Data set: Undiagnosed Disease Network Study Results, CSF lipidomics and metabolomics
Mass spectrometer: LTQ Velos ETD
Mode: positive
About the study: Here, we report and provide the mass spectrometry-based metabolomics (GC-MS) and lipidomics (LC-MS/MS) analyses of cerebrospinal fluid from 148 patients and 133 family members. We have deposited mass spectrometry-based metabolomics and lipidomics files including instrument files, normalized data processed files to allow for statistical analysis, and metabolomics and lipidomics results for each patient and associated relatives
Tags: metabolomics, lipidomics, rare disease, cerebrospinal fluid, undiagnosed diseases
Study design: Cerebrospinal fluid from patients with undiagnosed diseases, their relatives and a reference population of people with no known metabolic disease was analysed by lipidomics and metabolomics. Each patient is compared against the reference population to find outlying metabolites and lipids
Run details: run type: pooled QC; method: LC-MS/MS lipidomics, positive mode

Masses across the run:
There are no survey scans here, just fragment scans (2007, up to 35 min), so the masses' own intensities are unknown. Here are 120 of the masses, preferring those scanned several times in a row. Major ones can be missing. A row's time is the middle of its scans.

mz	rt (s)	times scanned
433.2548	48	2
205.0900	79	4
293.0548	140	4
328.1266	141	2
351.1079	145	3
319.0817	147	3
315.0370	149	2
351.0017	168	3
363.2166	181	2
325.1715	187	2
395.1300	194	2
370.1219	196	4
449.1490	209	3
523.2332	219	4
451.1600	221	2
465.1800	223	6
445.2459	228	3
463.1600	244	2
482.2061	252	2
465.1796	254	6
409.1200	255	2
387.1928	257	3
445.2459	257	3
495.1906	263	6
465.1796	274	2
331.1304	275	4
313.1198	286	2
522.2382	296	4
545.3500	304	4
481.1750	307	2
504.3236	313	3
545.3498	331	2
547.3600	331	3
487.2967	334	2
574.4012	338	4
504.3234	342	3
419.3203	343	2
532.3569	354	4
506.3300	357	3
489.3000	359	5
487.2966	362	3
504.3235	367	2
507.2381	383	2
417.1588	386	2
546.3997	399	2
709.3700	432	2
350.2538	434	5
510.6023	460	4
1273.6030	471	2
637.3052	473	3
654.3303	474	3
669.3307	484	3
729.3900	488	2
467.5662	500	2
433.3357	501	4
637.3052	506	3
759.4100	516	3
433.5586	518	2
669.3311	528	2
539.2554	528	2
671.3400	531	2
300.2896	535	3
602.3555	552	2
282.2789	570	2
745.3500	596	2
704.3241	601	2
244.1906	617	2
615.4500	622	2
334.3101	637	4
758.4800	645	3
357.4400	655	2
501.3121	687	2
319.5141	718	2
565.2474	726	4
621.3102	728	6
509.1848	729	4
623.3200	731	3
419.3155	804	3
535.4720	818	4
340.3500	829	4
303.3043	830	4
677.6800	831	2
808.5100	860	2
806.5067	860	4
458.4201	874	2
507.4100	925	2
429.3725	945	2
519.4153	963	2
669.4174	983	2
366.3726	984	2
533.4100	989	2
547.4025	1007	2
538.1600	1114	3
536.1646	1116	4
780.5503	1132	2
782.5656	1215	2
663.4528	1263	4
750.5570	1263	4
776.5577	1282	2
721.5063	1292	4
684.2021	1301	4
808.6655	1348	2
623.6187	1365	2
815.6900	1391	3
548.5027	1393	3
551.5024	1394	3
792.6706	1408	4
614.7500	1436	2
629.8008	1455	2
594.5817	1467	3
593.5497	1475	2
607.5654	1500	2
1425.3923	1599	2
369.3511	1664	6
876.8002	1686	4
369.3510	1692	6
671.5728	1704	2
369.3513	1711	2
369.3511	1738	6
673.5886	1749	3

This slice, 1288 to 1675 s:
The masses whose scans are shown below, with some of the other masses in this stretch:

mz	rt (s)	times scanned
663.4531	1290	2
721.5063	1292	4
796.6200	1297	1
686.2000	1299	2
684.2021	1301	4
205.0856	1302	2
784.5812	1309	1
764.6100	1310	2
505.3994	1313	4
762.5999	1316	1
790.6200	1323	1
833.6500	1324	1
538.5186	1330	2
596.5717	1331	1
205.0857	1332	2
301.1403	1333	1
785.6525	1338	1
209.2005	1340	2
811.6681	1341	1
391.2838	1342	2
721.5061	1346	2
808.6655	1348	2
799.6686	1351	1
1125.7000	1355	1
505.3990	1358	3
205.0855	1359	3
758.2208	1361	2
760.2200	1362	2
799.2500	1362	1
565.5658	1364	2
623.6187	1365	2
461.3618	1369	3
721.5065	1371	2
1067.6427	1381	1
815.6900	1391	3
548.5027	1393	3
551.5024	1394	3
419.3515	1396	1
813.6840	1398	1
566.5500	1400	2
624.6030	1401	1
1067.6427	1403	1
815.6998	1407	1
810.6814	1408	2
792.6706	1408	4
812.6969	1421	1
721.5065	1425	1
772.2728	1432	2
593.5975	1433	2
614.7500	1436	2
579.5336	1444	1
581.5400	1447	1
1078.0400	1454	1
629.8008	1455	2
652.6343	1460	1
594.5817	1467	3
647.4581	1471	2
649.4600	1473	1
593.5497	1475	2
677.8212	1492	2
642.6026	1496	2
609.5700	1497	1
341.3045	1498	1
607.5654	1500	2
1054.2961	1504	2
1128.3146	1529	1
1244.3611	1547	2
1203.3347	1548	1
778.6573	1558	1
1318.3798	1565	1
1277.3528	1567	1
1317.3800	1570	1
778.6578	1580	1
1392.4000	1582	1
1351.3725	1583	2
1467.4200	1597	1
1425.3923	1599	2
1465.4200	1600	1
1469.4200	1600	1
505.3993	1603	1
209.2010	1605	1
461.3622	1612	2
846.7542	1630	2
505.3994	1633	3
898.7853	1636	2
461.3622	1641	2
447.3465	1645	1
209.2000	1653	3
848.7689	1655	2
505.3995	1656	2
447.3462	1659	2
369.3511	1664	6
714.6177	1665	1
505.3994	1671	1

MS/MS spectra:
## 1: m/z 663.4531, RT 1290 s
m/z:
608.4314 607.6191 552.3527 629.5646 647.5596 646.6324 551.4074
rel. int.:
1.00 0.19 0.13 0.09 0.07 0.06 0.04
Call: The ion is C42H64O4P+. This scan alone may not settle the call.

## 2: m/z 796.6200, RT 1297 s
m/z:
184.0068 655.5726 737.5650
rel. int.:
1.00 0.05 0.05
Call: Tentative composition C46H87NO7P+. (p = 0.63)

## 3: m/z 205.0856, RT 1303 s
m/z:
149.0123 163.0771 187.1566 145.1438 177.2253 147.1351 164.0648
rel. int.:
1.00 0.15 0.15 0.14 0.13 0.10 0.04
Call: Tentative composition C12H13O3+. This scan alone may not settle the call. Some main peaks are unassigned, so the spectrum may be mixed.

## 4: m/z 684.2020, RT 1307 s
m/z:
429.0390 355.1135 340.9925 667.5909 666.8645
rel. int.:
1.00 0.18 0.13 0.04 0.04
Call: Likely siloxane background ion. This scan alone may not settle the call. (p = 0.93)

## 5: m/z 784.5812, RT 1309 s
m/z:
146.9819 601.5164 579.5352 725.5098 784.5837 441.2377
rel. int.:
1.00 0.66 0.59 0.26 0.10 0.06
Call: Tentative composition C42H84NNaO8P+. (p = 0.63).
Annotated peaks:
  m/z 146.9819 C2H5NaO4P+
  m/z 441.2377 C21H39NaO6P+
  m/z 579.5352 C37H71O4+
  m/z 601.5164 C37H70NaO4+ (C5H14NO4P lost)
  m/z 725.5098 C39H75NaO8P+ (C3H9N lost)
  m/z 784.5837 precursor

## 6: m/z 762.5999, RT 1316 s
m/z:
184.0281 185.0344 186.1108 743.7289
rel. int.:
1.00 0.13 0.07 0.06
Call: Tentative composition C42H85NO8P+. (p = 0.84).
Annotated peaks:
  m/z 184.0281 C8H9O3P+•

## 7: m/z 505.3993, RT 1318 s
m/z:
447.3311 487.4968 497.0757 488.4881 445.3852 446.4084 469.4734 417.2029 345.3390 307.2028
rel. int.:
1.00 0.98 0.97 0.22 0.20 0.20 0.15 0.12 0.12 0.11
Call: Tentative composition C30H53N2O4+. This scan alone may not settle the call.

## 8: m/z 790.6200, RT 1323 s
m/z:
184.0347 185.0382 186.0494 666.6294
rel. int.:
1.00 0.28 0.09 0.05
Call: Tentative composition C47H84NO8+. This scan alone may not settle the call. Some main peaks are unassigned, so the spectrum may be mixed.

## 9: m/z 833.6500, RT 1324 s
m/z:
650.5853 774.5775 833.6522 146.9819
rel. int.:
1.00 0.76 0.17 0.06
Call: Likely the lipid SM 42:3;O2 (C47H91N2O6P, [M+Na]+). (p = 0.85).
Annotated peaks:
  m/z 146.9819 C2H5NaO4P+
  m/z 774.5775 C44H82NNaO6P+ (C3H9N lost)
  m/z 833.6522 precursor

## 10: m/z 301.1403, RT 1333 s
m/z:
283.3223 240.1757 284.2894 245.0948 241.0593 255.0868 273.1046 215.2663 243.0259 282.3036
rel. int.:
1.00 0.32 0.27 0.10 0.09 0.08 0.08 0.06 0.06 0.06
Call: Tentative composition C16H22NaO4+. This scan alone may not settle the call.

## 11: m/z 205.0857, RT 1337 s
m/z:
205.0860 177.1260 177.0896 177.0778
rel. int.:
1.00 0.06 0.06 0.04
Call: Tentative composition C12H13O3+. This scan alone may not settle the call.

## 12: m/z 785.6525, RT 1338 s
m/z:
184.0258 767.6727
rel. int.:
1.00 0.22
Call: Tentative composition C45H90N2O6P+.

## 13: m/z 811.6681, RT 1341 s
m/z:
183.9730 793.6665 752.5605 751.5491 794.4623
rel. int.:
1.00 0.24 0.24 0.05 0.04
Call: Tentative composition C47H92N2O6P+. This scan alone may not settle the call. Some main peaks are unassigned, so the spectrum may be mixed.

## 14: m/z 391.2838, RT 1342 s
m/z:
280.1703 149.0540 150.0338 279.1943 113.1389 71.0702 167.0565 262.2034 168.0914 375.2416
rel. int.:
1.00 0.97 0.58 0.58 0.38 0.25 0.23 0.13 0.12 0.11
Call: Tentative composition C24H39O4+. Some main peaks are unassigned, so the spectrum may be mixed.

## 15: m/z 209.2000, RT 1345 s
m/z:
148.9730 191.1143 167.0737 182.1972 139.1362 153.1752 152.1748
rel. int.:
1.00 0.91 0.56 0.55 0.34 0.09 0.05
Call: Tentative composition C13H25N2+. This scan alone may not settle the call. Some main peaks are unassigned, so the spectrum may be mixed.

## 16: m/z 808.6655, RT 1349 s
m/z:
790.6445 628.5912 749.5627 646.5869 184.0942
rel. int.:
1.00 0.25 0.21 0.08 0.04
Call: The ion is C48H90NO8+.

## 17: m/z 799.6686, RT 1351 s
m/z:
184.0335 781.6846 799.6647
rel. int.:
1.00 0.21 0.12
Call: The ion is C46H92N2O6P+. This scan alone may not settle the call. Some main peaks are unassigned, so the spectrum may be mixed.

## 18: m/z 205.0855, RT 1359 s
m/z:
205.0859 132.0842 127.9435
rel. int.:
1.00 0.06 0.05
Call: The ion is C12H13O3+. This scan alone may not settle the call.

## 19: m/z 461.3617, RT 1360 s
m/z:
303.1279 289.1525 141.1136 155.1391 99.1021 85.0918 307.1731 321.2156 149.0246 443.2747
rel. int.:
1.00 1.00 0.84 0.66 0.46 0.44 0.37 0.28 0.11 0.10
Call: Tentative composition C29H49O4+. This scan alone may not settle the call. Some main peaks are unassigned, so the spectrum may be mixed.

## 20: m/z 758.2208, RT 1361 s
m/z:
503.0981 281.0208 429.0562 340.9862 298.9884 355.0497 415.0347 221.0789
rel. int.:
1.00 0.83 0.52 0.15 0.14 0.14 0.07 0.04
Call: Likely siloxane background ion. This scan alone may not settle the call. (p = 0.93)

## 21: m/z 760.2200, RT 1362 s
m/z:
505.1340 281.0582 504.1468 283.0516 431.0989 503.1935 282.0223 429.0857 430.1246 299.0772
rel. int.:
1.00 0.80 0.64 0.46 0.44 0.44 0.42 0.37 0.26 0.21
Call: Likely siloxane background ion. This scan alone may not settle the call. (p = 0.93)

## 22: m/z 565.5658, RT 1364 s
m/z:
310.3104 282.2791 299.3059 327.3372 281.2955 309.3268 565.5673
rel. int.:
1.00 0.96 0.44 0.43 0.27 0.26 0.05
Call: The ion is C36H73N2O2+. (p = 1.00).
Annotated peaks:
  m/z 281.2955 C18H37N2+
  m/z 282.2791 C18H36NO+
  m/z 299.3059 C18H39N2O+
  m/z 309.3268 C20H41N2+
  m/z 310.3104 C20H40NO+
  m/z 327.3372 C20H43N2O+
  m/z 565.5673 precursor

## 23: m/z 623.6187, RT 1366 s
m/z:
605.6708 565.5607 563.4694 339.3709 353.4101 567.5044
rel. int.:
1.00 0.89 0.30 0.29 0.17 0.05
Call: Likely inorganic or metal-containing ion. This scan alone may not settle the call. (p = 0.78)

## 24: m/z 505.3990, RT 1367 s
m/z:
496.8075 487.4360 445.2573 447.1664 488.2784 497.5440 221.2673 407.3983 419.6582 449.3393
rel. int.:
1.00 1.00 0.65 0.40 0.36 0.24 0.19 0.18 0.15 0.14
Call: Tentative composition C30H53N2O4+. This scan alone may not settle the call. Some main peaks are unassigned, so the spectrum may be mixed.

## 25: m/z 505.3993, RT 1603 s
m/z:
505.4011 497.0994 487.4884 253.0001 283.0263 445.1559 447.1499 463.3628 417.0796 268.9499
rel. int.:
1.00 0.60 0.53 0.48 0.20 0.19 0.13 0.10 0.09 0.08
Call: Tentative composition C30H53N2O4+. This scan alone may not settle the call. Some main peaks are unassigned, so the spectrum may be mixed.

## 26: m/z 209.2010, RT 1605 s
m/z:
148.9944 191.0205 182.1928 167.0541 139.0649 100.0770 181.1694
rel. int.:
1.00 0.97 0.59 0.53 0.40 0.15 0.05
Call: The ion is C13H25N2+. This scan alone may not settle the call. Some main peaks are unassigned, so the spectrum may be mixed.

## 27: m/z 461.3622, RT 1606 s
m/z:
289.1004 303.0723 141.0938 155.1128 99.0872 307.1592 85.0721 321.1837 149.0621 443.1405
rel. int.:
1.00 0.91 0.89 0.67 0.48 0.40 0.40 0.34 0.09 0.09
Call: Tentative composition C29H49O4+. This scan alone may not settle the call. Some main peaks are unassigned, so the spectrum may be mixed.

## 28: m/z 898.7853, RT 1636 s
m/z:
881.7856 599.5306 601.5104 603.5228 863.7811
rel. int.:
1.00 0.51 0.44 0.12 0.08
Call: Tentative composition C57H104NO6+. This scan alone may not settle the call. (p = 0.74).
Annotated peaks:
  m/z 603.5228 C38H69NO4+•
  m/z 881.7856 C57H103NO5+•

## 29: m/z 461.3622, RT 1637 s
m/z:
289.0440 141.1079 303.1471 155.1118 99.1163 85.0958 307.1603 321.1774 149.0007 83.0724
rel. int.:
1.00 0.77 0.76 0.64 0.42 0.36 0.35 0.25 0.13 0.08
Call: Tentative composition C29H49O4+. Another ion of the same compound would help confirm this. Some main peaks are unassigned, so the spectrum may be mixed.

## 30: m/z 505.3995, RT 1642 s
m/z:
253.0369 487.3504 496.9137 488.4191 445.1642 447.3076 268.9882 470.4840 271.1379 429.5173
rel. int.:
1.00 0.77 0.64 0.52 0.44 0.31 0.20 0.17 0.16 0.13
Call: Tentative composition C30H53N2O4+. This scan alone may not settle the call.

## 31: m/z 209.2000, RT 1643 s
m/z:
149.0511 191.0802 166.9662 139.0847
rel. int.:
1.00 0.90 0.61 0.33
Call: Tentative composition C13H25N2+. This scan alone may not settle the call. Some main peaks are unassigned, so the spectrum may be mixed.

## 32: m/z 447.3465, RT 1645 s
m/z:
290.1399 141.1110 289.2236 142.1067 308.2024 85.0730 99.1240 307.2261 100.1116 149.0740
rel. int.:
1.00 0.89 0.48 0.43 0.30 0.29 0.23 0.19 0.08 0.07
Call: Tentative composition C28H47O4+. This scan alone may not settle the call. Some main peaks are unassigned, so the spectrum may be mixed.

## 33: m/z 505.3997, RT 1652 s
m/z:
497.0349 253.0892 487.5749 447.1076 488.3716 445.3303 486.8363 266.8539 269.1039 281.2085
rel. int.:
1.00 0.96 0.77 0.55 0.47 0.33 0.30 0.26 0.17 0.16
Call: Tentative composition C30H53N2O4+. This scan alone may not settle the call.

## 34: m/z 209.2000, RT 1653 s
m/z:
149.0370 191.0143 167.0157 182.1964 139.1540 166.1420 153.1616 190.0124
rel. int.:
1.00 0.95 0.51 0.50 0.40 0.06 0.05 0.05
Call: Tentative composition C13H25N2+. This scan alone may not settle the call. Some main peaks are unassigned, so the spectrum may be mixed.

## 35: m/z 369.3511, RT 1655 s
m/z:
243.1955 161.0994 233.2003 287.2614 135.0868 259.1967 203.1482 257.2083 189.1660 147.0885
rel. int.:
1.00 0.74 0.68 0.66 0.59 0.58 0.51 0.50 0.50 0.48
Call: The ion is C27H45+. This scan alone may not settle the call. Some main peaks are unassigned, so the spectrum may be mixed.

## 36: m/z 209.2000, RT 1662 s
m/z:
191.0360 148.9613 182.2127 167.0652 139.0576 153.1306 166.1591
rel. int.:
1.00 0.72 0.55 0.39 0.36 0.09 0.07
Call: Tentative composition C13H25N2+. This scan alone may not settle the call. Some main peaks are unassigned, so the spectrum may be mixed.

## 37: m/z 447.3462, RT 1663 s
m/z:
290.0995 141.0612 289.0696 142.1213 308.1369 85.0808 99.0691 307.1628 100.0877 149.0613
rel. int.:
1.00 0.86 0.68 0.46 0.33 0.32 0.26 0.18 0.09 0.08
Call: Tentative composition C28H47O4+. This scan alone may not settle the call. Some main peaks are unassigned, so the spectrum may be mixed.

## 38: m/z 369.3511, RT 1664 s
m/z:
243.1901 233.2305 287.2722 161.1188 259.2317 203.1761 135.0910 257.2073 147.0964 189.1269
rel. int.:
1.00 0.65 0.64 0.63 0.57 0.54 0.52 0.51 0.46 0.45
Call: Tentative composition C27H45+. This scan alone may not settle the call. Some main peaks are unassigned, so the spectrum may be mixed.

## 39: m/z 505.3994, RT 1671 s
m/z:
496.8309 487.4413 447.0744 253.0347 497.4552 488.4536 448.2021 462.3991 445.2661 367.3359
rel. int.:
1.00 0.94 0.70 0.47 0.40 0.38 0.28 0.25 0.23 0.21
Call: Tentative composition C30H53N2O4+. This scan alone may not settle the call.

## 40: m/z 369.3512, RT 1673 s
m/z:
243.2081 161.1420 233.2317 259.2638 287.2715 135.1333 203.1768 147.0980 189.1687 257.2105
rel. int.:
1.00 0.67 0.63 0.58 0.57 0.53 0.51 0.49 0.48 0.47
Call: Tentative composition C27H45+. This scan alone may not settle the call. Some main peaks are unassigned, so the spectrum may be mixed.

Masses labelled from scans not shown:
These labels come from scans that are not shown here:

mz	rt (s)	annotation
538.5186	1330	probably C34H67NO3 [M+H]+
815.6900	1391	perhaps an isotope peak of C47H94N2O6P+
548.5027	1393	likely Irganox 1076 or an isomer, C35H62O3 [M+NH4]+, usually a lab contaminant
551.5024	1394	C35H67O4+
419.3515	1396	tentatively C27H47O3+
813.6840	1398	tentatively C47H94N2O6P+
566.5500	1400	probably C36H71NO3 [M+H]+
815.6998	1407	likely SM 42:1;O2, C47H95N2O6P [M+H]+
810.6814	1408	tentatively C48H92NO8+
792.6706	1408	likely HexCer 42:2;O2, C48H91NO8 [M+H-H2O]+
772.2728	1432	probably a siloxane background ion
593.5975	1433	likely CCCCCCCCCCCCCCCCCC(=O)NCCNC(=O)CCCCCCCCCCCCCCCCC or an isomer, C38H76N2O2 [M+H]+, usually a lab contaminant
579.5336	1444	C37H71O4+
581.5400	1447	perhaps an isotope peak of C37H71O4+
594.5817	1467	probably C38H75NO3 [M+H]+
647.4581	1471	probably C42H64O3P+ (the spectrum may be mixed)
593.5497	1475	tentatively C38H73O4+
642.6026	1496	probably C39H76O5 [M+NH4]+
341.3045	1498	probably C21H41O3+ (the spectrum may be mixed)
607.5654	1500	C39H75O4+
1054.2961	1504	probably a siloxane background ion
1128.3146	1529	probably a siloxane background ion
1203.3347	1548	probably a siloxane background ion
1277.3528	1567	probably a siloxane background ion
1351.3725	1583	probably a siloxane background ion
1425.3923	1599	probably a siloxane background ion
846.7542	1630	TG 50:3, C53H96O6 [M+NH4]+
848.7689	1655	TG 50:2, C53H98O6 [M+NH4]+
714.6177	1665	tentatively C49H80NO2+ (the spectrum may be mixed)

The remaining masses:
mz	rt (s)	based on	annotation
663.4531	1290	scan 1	probably C42H64O4P+
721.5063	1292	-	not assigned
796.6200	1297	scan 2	tentatively C46H87NO7P+
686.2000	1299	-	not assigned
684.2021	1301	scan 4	probably a siloxane background ion
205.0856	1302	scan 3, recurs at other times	tentatively C12H13O3+ (the spectrum may be mixed) (perhaps background, or a peak's tail)
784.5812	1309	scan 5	tentatively C42H84NNaO8P+
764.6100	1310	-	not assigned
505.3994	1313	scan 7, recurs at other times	tentatively C30H53N2O4+ (perhaps background, or a peak's tail)
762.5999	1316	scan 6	tentatively C42H85NO8P+
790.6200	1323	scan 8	tentatively C47H84NO8+ (the spectrum may be mixed)
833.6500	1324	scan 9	likely SM 42:3;O2, C47H91N2O6P [M+Na]+
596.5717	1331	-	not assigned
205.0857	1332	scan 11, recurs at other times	tentatively C12H13O3+ (perhaps background, or a peak's tail)
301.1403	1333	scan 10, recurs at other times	tentatively C16H22NaO4+ (perhaps background, or a peak's tail)
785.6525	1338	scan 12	tentatively C45H90N2O6P+
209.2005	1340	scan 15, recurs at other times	tentatively C13H25N2+ (the spectrum may be mixed) (perhaps background, or a peak's tail)
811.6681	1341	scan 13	tentatively C47H92N2O6P+ (the spectrum may be mixed)
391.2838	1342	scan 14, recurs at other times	tentatively C24H39O4+ (the spectrum may be mixed) (perhaps background, or a peak's tail)
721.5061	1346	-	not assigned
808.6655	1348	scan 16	probably C48H90NO8+
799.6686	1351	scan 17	probably C46H92N2O6P+ (the spectrum may be mixed)
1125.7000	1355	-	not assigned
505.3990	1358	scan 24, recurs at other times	tentatively C30H53N2O4+ (the spectrum may be mixed) (perhaps background, or a peak's tail)
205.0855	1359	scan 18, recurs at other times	probably C12H13O3+ (perhaps background, or a peak's tail)
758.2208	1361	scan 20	probably a siloxane background ion
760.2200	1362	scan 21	probably a siloxane background ion
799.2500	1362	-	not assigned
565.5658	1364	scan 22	C36H73N2O2+
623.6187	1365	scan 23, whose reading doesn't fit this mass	not assigned
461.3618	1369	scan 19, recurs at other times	tentatively C29H49O4+ (the spectrum may be mixed) (perhaps background, or a peak's tail)
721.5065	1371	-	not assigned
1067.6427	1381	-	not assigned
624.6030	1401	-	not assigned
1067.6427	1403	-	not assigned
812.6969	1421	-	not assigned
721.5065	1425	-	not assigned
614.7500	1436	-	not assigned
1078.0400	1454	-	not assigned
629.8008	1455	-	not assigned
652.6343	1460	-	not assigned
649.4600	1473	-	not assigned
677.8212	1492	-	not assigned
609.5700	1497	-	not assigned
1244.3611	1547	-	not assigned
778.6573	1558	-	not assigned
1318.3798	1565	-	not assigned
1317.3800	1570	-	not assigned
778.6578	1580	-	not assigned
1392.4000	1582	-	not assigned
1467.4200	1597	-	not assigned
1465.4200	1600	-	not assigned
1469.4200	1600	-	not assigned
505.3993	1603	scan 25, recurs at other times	tentatively C30H53N2O4+ (the spectrum may be mixed) (perhaps background, or a peak's tail)
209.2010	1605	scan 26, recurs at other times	probably C13H25N2+ (the spectrum may be mixed) (perhaps background, or a peak's tail)
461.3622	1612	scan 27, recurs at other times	tentatively C29H49O4+ (the spectrum may be mixed) (perhaps background, or a peak's tail)
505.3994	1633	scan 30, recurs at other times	tentatively C30H53N2O4+ (perhaps background, or a peak's tail)
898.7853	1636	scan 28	tentatively C57H104NO6+
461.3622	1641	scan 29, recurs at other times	tentatively C29H49O4+ (the spectrum may be mixed) (perhaps background, or a peak's tail)
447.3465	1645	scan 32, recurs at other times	tentatively C28H47O4+ (the spectrum may be mixed) (perhaps background, or a peak's tail)
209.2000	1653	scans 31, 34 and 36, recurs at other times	tentatively C13H25N2+ (the spectrum may be mixed) (perhaps background, or a peak's tail)
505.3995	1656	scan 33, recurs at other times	tentatively C30H53N2O4+ (perhaps background, or a peak's tail)
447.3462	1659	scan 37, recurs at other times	tentatively C28H47O4+ (the spectrum may be mixed) (perhaps background, or a peak's tail)
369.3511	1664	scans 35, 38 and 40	probably C27H45+ (the spectrum may be mixed)
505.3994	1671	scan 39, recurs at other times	tentatively C30H53N2O4+ (perhaps background, or a peak's tail)